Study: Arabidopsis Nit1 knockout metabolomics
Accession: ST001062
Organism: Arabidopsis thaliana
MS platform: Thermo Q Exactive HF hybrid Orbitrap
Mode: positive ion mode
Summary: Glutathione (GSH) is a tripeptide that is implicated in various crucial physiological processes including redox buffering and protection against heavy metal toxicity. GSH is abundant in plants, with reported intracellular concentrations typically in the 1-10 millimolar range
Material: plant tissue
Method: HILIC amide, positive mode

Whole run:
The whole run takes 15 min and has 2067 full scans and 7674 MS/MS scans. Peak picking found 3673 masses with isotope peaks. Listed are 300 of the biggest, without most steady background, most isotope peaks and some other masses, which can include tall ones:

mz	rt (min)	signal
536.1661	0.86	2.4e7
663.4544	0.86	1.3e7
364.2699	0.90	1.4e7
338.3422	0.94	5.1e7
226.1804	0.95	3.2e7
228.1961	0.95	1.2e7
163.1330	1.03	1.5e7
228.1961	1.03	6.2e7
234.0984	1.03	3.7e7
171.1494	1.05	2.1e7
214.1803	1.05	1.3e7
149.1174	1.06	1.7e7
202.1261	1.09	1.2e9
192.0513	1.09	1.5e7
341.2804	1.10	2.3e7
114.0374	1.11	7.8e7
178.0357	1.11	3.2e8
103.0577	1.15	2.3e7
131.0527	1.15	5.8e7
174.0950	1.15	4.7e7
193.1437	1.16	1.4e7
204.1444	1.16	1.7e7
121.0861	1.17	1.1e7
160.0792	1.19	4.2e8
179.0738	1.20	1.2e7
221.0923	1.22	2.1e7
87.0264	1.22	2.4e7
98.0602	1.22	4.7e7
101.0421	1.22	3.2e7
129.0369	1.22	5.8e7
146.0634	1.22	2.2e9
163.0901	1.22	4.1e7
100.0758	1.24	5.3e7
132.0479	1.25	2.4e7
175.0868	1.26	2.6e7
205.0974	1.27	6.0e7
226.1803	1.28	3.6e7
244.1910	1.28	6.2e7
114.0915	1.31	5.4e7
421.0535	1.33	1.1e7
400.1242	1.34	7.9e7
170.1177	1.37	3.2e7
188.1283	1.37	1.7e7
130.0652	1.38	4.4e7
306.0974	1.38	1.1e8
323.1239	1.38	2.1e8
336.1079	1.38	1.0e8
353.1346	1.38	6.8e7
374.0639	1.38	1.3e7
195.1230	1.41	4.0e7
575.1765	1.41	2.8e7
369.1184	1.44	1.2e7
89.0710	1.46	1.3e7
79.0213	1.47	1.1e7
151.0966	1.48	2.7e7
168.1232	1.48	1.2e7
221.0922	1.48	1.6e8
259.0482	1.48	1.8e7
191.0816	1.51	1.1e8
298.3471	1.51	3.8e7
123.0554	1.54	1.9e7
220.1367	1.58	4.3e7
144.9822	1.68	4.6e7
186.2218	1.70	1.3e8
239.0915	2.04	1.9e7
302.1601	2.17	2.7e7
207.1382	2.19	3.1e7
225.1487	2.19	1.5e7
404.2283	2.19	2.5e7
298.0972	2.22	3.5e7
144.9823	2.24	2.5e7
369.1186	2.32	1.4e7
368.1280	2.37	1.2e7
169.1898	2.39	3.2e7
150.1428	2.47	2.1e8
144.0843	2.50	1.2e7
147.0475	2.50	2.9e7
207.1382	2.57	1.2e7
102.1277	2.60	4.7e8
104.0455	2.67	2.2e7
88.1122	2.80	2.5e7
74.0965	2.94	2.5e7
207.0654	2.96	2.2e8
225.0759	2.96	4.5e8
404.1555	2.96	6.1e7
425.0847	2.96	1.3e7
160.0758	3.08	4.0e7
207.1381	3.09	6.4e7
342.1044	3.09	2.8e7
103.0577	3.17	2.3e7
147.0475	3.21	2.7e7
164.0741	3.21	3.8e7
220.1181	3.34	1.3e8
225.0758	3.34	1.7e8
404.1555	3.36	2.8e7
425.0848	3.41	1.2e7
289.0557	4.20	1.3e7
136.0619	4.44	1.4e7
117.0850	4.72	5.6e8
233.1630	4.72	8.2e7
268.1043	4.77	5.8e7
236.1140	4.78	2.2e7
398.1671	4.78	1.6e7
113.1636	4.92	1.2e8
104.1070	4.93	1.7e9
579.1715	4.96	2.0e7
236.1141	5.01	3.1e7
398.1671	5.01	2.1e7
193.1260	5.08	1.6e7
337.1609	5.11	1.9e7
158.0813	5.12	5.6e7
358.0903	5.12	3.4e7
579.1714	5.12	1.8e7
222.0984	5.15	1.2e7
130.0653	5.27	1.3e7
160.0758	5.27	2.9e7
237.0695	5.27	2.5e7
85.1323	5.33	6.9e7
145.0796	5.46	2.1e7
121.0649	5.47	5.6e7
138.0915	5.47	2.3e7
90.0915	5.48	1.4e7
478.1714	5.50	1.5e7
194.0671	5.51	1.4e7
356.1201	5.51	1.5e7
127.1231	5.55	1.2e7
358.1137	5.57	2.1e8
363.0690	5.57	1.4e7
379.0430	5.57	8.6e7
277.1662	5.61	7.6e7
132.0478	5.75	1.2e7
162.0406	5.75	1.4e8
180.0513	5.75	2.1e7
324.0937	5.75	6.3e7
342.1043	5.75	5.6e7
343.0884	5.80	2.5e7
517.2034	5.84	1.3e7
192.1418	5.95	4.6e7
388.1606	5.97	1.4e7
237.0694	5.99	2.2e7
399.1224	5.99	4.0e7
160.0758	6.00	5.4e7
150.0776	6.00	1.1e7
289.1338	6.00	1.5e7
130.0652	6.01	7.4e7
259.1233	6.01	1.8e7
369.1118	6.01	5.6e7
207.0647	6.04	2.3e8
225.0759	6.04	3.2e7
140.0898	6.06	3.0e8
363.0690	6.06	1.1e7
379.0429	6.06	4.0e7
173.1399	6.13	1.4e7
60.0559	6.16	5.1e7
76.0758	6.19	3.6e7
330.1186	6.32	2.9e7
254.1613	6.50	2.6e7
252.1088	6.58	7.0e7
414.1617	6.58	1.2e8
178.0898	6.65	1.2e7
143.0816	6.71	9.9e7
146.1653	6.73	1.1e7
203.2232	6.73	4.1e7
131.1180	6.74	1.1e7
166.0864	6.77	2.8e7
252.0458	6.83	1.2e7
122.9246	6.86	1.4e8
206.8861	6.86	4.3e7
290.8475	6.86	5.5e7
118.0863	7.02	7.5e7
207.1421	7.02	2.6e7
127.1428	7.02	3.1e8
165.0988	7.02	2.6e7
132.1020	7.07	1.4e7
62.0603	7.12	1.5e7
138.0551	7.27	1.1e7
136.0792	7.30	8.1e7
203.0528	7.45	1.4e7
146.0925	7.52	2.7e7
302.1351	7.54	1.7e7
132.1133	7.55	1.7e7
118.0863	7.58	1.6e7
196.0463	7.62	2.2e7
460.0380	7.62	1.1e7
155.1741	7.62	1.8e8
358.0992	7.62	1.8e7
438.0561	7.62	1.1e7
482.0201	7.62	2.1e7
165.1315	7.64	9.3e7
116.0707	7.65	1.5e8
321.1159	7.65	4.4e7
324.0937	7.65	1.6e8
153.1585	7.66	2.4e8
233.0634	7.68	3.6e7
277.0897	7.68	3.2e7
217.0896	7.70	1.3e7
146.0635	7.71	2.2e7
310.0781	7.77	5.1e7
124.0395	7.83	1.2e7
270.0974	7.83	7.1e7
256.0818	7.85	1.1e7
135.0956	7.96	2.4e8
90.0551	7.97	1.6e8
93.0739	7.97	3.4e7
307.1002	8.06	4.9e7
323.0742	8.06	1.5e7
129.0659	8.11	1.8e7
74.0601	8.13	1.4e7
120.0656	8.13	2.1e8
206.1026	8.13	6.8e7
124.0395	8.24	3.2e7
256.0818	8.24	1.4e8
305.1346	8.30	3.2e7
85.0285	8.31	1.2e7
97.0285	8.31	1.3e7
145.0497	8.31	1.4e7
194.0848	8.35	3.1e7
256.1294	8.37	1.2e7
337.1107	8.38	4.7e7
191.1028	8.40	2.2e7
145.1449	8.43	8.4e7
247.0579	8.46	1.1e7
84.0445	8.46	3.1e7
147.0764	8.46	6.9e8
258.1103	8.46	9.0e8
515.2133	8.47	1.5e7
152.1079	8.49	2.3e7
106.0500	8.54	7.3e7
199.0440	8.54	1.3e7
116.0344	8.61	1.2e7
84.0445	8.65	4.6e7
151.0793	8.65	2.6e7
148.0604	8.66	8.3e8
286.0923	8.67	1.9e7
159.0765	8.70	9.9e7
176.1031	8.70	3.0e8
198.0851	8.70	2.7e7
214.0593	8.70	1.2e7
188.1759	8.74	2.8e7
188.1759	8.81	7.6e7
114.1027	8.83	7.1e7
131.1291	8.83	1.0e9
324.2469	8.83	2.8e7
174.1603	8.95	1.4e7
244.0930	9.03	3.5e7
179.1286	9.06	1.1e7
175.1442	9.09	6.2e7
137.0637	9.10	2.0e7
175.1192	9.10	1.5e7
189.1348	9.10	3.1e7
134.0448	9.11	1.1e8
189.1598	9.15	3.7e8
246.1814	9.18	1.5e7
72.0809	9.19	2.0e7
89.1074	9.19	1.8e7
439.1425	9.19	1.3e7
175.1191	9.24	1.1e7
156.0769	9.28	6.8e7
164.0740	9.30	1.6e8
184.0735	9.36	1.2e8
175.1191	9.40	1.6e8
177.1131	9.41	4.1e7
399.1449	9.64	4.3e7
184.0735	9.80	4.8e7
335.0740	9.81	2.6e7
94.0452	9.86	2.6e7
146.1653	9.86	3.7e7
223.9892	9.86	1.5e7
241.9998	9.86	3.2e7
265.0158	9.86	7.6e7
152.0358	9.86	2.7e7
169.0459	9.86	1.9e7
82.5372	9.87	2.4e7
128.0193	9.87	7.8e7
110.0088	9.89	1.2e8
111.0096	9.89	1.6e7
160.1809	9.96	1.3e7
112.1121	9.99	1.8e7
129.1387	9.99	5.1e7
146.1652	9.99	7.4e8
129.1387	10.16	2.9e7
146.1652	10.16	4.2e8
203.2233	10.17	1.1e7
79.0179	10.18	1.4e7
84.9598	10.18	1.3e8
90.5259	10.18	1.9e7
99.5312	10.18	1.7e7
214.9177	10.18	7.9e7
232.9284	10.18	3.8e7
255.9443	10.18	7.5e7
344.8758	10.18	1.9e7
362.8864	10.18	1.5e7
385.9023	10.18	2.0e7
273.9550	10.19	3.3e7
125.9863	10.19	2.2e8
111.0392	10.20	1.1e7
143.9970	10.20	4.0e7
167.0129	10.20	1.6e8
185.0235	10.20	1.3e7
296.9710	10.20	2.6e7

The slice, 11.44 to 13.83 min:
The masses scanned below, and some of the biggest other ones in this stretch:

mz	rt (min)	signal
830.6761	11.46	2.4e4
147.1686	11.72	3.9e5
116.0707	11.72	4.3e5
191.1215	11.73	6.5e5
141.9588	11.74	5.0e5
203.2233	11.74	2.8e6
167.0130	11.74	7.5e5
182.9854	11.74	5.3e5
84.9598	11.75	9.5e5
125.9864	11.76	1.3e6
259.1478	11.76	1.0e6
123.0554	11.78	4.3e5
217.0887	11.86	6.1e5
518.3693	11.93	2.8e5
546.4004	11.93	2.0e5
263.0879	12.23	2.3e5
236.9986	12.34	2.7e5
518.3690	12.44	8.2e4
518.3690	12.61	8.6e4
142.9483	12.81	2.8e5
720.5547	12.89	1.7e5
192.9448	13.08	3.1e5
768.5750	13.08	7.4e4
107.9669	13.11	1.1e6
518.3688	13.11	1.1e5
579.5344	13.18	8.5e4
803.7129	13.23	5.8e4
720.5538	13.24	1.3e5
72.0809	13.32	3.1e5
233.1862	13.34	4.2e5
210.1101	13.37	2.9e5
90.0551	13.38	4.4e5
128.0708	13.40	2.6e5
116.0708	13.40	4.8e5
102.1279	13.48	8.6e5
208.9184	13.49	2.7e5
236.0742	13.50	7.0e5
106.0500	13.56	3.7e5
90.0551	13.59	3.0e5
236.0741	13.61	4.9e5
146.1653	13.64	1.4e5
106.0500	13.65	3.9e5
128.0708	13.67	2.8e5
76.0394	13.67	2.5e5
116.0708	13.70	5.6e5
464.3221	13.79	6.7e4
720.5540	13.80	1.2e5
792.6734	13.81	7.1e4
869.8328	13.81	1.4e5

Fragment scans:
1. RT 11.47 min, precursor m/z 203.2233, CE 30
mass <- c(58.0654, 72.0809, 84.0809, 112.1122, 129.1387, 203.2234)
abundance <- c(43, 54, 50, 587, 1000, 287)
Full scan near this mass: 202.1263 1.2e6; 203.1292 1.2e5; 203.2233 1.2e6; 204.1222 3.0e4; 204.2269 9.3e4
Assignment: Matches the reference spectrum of Spermine. Formula C10H26N4, ion [M+H]+, structure NCCCNCCCCNCCCN. Isomers are not excluded.
Fragment ions:
m/z 203.2234 precursor
m/z 129.1387 C7H17N2+ (piece *CCCCNCCCN)
m/z 84.0809 C5H10N+
m/z 72.0809 C4H10N+
m/z 58.0654 C3H8N+

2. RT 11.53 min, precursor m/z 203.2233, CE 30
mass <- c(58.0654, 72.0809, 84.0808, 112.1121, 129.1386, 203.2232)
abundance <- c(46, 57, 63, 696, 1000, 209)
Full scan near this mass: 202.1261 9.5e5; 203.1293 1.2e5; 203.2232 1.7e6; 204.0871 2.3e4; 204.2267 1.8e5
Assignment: [M+H]+, C10H26N4, NCCCNCCCCNCCCN, Spermine [level 2].
Fragment ions:
m/z 203.2232 precursor
m/z 129.1386 C7H17N2+ (piece *CCCCNCCCN)
m/z 84.0808 C5H10N+
m/z 72.0809 C4H10N+
m/z 58.0654 C3H8N+

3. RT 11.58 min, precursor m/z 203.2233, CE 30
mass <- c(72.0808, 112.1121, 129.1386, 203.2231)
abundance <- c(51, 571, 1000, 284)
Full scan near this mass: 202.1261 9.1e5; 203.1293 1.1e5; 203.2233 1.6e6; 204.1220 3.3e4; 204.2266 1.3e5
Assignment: Level 2: Spermine | C10H26N4 | [M+H]+ | NCCCNCCCCNCCCN.
Fragment ions:
m/z 203.2231 precursor
m/z 129.1386 C7H17N2+ (piece *CCCCNCCCN)
m/z 72.0808 C4H10N+

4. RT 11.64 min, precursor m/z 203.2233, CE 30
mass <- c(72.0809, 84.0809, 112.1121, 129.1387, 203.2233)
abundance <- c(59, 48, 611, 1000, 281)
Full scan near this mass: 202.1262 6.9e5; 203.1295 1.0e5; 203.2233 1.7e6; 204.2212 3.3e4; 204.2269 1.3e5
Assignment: Putatively Spermine (C10H26N4, [M+H]+): NCCCNCCCCNCCCN.
Fragment ions:
m/z 203.2233 precursor
m/z 129.1387 C7H17N2+ (piece *CCCCNCCCN)
m/z 84.0809 C5H10N+
m/z 72.0809 C4H10N+

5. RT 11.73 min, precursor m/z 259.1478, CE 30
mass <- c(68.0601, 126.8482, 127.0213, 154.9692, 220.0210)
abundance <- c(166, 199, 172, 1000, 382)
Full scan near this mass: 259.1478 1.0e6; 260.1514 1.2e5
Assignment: Likely inorganic or metal-containing ion. This scan alone may not settle the call.

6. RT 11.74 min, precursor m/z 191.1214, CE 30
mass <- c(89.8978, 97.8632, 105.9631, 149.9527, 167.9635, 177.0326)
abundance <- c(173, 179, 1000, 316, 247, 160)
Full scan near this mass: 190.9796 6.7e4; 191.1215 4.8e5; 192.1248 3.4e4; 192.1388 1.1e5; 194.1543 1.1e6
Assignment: Likely inorganic or metal-containing ion. This scan alone may not settle the call.

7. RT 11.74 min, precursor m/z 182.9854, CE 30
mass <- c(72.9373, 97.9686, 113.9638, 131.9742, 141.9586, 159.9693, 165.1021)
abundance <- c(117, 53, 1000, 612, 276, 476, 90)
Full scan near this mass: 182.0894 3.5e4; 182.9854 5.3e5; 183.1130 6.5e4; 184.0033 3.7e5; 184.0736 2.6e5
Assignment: Likely inorganic or metal-containing ion.

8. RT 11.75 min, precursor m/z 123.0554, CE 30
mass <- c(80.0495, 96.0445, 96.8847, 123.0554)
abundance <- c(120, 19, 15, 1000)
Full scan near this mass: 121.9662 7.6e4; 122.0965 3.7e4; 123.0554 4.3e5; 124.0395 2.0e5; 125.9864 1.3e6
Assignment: Tentatively Nicotinamide, NC(=O)c1cccnc1 (C6H6N2O, [M+H]+).
Structure candidates for C6H6N2O [M+H]+, most likely first:
Nicotinamide, NC(=O)c1cccnc1 0.60
Isonicotinamide, NC(=O)c1ccncc1 0.12
other 0.28
Fragment ions:
m/z 123.0554 precursor
m/z 96.0445 C5H6NO+ loss of HCN
m/z 80.0495 C5H6N+ loss of HNCO

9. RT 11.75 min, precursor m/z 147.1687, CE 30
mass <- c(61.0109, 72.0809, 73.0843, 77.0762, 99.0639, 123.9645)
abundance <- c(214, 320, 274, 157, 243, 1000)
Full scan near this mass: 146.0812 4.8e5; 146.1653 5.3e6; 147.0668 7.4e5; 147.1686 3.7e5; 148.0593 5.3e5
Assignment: The ion is C7H20N3+. The selected precursor is its M+1 isotope peak. The spectrum may be mixed.

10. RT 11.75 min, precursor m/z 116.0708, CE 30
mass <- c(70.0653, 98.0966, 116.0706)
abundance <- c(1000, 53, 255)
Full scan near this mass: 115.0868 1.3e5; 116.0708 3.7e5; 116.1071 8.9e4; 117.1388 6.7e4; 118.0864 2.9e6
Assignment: [M+H]+ of C5H9NO2, probably Proline, O=C(O)C1CCCN1.
Structure candidates for C5H9NO2 [M+H]+, most likely first:
Proline, O=C(O)C1CCCN1 0.80
other 0.20
Fragment ions:
m/z 116.0706 precursor
m/z 70.0653 C4H8N+ pyrrolinium (proline/pyrrolidine immonium)

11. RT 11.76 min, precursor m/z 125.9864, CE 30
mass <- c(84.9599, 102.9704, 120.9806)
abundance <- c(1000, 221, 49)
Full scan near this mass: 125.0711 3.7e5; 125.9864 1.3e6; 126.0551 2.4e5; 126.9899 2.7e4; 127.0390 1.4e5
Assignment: Likely calcium adduct ion: CaC3H4NO2+.

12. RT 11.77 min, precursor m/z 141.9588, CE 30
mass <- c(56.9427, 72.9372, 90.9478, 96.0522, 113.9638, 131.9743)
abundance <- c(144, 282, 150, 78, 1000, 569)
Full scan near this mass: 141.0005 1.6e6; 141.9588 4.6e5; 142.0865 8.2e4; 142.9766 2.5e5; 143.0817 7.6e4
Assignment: Likely inorganic or metal-containing ion.

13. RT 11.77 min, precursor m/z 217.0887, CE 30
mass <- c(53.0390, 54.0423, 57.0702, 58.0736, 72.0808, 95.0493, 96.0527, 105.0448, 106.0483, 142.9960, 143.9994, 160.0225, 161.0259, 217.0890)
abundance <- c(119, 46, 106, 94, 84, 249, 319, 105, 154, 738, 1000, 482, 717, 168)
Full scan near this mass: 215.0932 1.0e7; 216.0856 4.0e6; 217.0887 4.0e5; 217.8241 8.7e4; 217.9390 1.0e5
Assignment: Likely magnesium adduct ion: MgC4H16N3O4Na+.

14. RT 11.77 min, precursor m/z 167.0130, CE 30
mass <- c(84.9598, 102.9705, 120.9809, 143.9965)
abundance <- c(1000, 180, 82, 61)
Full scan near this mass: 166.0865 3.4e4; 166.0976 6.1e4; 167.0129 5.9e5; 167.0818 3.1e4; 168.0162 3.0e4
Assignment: Likely inorganic or metal-containing ion.

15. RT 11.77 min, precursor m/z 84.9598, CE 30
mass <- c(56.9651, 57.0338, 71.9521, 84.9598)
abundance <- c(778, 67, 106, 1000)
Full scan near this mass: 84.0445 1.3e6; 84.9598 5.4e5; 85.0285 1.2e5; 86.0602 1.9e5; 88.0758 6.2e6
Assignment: Likely inorganic or metal-containing ion.

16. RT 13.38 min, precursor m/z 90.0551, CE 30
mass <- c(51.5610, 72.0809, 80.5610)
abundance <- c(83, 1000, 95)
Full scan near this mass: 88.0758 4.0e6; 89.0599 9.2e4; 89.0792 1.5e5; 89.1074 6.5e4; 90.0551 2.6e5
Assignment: The ion is C3H8NO2+. This scan alone may not settle the call. Some main peaks are unassigned, so the spectrum may be mixed.

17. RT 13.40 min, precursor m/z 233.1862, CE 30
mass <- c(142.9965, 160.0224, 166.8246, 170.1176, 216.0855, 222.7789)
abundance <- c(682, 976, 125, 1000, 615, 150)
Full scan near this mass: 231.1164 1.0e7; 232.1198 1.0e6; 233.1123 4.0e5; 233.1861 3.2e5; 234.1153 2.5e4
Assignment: Ion formula probably C11H25N2O3+. Some main peaks are unassigned, so the spectrum may be mixed. The spectrum may be mixed.

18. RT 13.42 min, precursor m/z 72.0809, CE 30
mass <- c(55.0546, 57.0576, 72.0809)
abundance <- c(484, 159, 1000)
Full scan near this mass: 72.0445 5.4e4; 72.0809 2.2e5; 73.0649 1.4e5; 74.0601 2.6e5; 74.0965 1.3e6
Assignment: The ion is C4H10N+. Possibly formed in the source.
Fragment ions:
m/z 72.0809 precursor
m/z 55.0546 C4H7+ loss of NH3

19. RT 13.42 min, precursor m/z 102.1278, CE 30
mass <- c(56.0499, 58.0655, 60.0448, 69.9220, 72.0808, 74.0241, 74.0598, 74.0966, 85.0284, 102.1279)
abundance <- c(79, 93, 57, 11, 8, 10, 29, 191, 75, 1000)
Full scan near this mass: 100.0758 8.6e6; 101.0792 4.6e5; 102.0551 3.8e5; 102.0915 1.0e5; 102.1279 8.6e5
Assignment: Tentatively Triethylamine, CCN(CC)CC (C6H15N, [M+H]+).
Structure candidates for C6H15N [M+H]+, most likely first:
Triethylamine, CCN(CC)CC 0.69
hexylamine, CCCCCCN 0.05
other 0.26
Fragment ions:
m/z 102.1279 precursor
m/z 74.0966 C4H12N+ loss of C2H4
m/z 72.0808 C4H10N+ loss of C2H6
m/z 58.0655 C3H8N+ loss of C3H8

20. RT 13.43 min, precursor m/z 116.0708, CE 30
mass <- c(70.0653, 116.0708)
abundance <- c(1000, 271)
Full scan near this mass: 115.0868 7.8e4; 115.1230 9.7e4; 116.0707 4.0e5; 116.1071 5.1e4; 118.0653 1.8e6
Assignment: The ion is C5H10NO2+. Possibly formed in the source.
Fragment ions:
m/z 116.0708 precursor
m/z 70.0653 C4H8N+ loss of CH2O2

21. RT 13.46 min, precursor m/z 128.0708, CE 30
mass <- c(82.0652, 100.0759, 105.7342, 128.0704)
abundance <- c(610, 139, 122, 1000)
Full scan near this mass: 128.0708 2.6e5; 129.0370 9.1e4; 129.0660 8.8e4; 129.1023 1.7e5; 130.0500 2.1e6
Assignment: The ion is C6H10NO2+. This scan alone may not settle the call.
Fragment ions:
m/z 128.0704 precursor
m/z 100.0759 C5H10NO+ loss of CO
m/z 82.0652 C5H8N+ loss of CH2O2

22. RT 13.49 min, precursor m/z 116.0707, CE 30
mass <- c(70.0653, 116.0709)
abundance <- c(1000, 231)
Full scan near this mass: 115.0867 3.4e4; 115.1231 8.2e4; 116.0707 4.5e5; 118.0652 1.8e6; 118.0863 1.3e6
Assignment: Ion C5H10NO2+, likely [M+H]+ of C5H9NO2; structure open. This scan alone may not settle the call.
Structure candidates for C5H9NO2 [M+H]+, most likely first:
Proline, O=C(O)C1CCCN1 0.32
other 0.68
Fragment ions:
m/z 116.0709 precursor
m/z 70.0653 C4H8N+ loss of CH2O2

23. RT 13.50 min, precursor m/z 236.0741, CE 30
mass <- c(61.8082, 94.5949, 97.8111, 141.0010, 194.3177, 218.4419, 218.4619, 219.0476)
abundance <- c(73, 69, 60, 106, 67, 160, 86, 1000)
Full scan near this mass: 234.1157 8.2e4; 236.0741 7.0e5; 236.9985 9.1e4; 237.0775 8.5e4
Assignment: C12H10O2S, seen as [M+NH4]+; assigned to Diphenylsulfone, O=S(=O)(c1ccccc1)c1ccccc1.
Structure candidates for C12H10O2S [M+NH4]+, most likely first:
Diphenylsulfone, O=S(=O)(c1ccccc1)c1ccccc1 0.95
other 0.05
Fragment ions:
m/z 219.0476 C12H11O2S+ loss of NH3
m/z 141.0010 C6H5O2S+ (piece *S(=O)(=O)c1ccccc1)

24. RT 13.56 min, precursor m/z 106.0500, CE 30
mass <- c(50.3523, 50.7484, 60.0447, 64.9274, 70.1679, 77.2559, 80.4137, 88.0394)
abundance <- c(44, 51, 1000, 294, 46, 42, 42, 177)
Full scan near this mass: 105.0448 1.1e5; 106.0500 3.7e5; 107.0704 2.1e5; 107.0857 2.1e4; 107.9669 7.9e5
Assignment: Tentatively SERINE, NC(CO)C(=O)O (C3H7NO3, [M+H]+). Likely class: Carboxylic acids and derivatives.
Structure candidates for C3H7NO3 [M+H]+, most likely first:
SERINE, NC(CO)C(=O)O 0.62
other 0.38
Fragment ions:
m/z 88.0394 C3H6NO2+ loss of H2O
m/z 60.0447 C2H6NO+ loss of CH2O2

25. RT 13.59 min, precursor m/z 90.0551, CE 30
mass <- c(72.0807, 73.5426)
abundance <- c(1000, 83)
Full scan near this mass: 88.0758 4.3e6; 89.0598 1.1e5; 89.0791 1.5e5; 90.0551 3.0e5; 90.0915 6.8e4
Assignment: Ion formula probably C3H8NO2+. This scan alone may not settle the call. Some main peaks are unassigned, so the spectrum may be mixed.

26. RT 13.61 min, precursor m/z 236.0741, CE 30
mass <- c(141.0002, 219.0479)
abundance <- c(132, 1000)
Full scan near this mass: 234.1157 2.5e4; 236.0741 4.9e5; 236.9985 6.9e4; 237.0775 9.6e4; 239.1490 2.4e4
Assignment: C12H10O2S, seen as [M+NH4]+; assigned to Diphenylsulfone, O=S(=O)(c1ccccc1)c1ccccc1.
Structure candidates for C12H10O2S [M+NH4]+, most likely first:
Diphenylsulfone, O=S(=O)(c1ccccc1)c1ccccc1 0.95
other 0.05
Fragment ions:
m/z 219.0479 C12H11O2S+ loss of NH3
m/z 141.0002 C6H5O2S+ (piece *S(=O)(=O)c1ccccc1)

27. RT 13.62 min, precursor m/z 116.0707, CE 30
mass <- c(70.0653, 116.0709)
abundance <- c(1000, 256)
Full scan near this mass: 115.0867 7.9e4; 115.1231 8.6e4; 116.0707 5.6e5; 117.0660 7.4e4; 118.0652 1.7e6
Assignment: Ion C5H10NO2+, likely [M+H]+ of C5H9NO2; structure open. Likely class: Carboxylic acids and derivatives. This scan alone may not settle the call.
Structure candidates for C5H9NO2 [M+H]+, most likely first:
Proline, O=C(O)C1CCCN1 0.32
other 0.68
Fragment ions:
m/z 116.0709 precursor
m/z 70.0653 C4H8N+ loss of CH2O2

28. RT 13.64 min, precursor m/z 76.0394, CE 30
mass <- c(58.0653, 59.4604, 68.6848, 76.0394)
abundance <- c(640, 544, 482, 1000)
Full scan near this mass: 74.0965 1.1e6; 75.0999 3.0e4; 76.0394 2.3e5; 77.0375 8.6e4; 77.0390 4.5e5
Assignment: Ion formula probably C2H6NO2+. This scan alone may not settle the call. Some main peaks are unassigned, so the spectrum may be mixed.

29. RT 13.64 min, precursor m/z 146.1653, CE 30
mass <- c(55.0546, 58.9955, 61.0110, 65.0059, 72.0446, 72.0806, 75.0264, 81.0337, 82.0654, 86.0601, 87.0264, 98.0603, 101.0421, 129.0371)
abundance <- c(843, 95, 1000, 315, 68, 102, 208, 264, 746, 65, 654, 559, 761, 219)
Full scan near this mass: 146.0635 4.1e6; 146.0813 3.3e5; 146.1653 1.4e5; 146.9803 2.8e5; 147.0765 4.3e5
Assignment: Ion formula probably C7H20N3+. Some main peaks are unassigned, so the spectrum may be mixed. The spectrum may be mixed.

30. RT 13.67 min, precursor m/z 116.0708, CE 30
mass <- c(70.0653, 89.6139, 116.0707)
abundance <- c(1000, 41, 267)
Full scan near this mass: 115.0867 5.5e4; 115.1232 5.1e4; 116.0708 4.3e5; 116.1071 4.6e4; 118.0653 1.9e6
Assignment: [M+H]+ of C5H9NO2, probably Proline, O=C(O)C1CCCN1. Likely class: Carboxylic acids and derivatives. This scan alone may not settle the call.
Structure candidates for C5H9NO2 [M+H]+, most likely first:
Proline, O=C(O)C1CCCN1 0.84
other 0.16
Fragment ions:
m/z 116.0707 precursor
m/z 70.0653 C4H8N+ pyrrolinium (proline/pyrrolidine immonium)

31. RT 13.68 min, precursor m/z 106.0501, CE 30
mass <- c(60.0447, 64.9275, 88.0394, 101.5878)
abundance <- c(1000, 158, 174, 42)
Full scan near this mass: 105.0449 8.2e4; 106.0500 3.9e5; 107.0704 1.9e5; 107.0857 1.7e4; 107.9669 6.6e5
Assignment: Tentatively SERINE, NC(CO)C(=O)O (C3H7NO3, [M+H]+). Likely class: Carboxylic acids and derivatives.
Structure candidates for C3H7NO3 [M+H]+, most likely first:
SERINE, NC(CO)C(=O)O 0.62
other 0.38
Fragment ions:
m/z 88.0394 C3H6NO2+ loss of H2O
m/z 60.0447 C2H6NO+ loss of CH2O2

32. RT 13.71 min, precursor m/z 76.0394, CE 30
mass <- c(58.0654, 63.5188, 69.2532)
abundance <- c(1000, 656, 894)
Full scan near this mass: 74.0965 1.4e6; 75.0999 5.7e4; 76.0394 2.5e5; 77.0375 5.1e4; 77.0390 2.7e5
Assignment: The ion is C2H6NO2+. This scan alone may not settle the call. Some main peaks are unassigned, so the spectrum may be mixed.

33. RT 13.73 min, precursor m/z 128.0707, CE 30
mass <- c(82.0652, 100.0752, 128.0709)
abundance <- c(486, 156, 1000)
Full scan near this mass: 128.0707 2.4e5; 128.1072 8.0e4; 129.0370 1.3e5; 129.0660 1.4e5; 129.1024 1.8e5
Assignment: The ion is C6H10NO2+. This scan alone may not settle the call.
Fragment ions:
m/z 128.0709 precursor
m/z 100.0752 C5H10NO+ loss of CO
m/z 82.0652 C5H8N+ loss of CH2O2

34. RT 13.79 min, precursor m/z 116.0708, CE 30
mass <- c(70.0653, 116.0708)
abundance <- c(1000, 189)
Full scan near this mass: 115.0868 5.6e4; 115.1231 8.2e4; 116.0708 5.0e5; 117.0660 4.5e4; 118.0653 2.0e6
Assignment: Ion C5H10NO2+, likely [M+H]+ of C5H9NO2; structure open. This scan alone may not settle the call.
Structure candidates for C5H9NO2 [M+H]+, most likely first:
Proline, O=C(O)C1CCCN1 0.32
other 0.68
Fragment ions:
m/z 116.0708 precursor
m/z 70.0653 C4H8N+ loss of CH2O2

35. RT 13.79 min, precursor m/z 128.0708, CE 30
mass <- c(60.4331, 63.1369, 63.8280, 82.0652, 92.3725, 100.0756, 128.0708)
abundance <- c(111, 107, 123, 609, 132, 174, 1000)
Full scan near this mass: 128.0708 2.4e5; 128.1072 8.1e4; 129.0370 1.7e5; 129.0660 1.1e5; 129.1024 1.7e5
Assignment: The ion is C6H10NO2+. This scan alone may not settle the call.
Fragment ions:
m/z 128.0708 precursor
m/z 100.0756 C5H10NO+ loss of CO
m/z 82.0652 C5H8N+ loss of CH2O2

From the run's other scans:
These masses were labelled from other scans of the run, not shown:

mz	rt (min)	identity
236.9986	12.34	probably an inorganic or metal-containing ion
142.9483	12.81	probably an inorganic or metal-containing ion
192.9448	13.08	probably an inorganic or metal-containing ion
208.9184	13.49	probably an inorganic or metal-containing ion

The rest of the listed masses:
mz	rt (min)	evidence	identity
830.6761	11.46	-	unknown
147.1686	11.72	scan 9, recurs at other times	perhaps an isotope peak of C7H20N3+ (perhaps background, or a peak's tail)
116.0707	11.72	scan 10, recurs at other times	likely Proline, C5H9NO2 [M+H]+ (perhaps background, or a peak's tail)
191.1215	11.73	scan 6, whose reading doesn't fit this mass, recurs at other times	unknown (perhaps background, or a peak's tail)
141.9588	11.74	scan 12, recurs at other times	probably an inorganic or metal-containing ion (perhaps background, or a peak's tail)
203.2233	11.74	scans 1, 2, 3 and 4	putatively Spermine, C10H26N4 [M+H]+
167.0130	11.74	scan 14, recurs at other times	probably an inorganic or metal-containing ion (perhaps background, or a peak's tail)
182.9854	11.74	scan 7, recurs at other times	probably an inorganic or metal-containing ion (perhaps background, or a peak's tail)
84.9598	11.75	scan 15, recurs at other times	probably an inorganic or metal-containing ion (perhaps background, or a peak's tail)
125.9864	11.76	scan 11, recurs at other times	probably a calcium adduct ion (perhaps background, or a peak's tail)
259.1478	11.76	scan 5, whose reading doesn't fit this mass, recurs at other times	unknown (perhaps background, or a peak's tail)
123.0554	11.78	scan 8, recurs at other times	tentatively Nicotinamide, C6H6N2O [M+H]+ (perhaps background, or a peak's tail)
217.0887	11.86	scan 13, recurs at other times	probably a magnesium adduct ion (perhaps background, or a peak's tail)
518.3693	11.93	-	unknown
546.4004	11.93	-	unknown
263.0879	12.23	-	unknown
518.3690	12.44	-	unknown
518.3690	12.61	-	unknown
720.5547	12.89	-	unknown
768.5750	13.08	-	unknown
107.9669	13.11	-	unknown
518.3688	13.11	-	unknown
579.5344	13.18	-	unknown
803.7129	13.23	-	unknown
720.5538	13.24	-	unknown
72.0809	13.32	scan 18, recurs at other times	C4H10N+ (perhaps background, or a peak's tail)
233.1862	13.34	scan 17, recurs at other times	tentatively C11H25N2O3+ (the spectrum may be mixed) (perhaps background, or a peak's tail)
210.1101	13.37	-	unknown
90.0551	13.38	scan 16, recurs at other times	probably C3H8NO2+ (the spectrum may be mixed) (perhaps background, or a peak's tail)
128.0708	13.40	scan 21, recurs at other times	probably C6H10NO2+ (perhaps background, or a peak's tail)
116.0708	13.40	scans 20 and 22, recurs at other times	probably C5H9NO2 [M+H]+ (perhaps background, or a peak's tail)
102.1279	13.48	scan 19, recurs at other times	tentatively Triethylamine, C6H15N [M+H]+, usually a lab contaminant (perhaps background, or a peak's tail)
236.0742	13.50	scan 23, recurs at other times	Diphenylsulfone, C12H10O2S [M+NH4]+, usually a lab contaminant (perhaps background, or a peak's tail)
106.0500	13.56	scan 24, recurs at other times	tentatively SERINE, C3H7NO3 [M+H]+ (perhaps background, or a peak's tail)
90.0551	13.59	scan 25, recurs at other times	tentatively C3H8NO2+ (the spectrum may be mixed) (perhaps background, or a peak's tail)
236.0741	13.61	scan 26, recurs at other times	Diphenylsulfone, C12H10O2S [M+NH4]+, usually a lab contaminant (perhaps background, or a peak's tail)
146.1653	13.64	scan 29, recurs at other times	tentatively C7H20N3+ (the spectrum may be mixed) (perhaps background, or a peak's tail)
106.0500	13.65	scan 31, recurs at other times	tentatively SERINE, C3H7NO3 [M+H]+ (perhaps background, or a peak's tail)
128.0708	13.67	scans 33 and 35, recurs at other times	probably C6H10NO2+ (perhaps background, or a peak's tail)
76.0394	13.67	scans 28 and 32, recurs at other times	tentatively C2H6NO2+ (the spectrum may be mixed) (perhaps background, or a peak's tail)
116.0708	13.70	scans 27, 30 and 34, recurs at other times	likely Proline, C5H9NO2 [M+H]+ (perhaps background, or a peak's tail)
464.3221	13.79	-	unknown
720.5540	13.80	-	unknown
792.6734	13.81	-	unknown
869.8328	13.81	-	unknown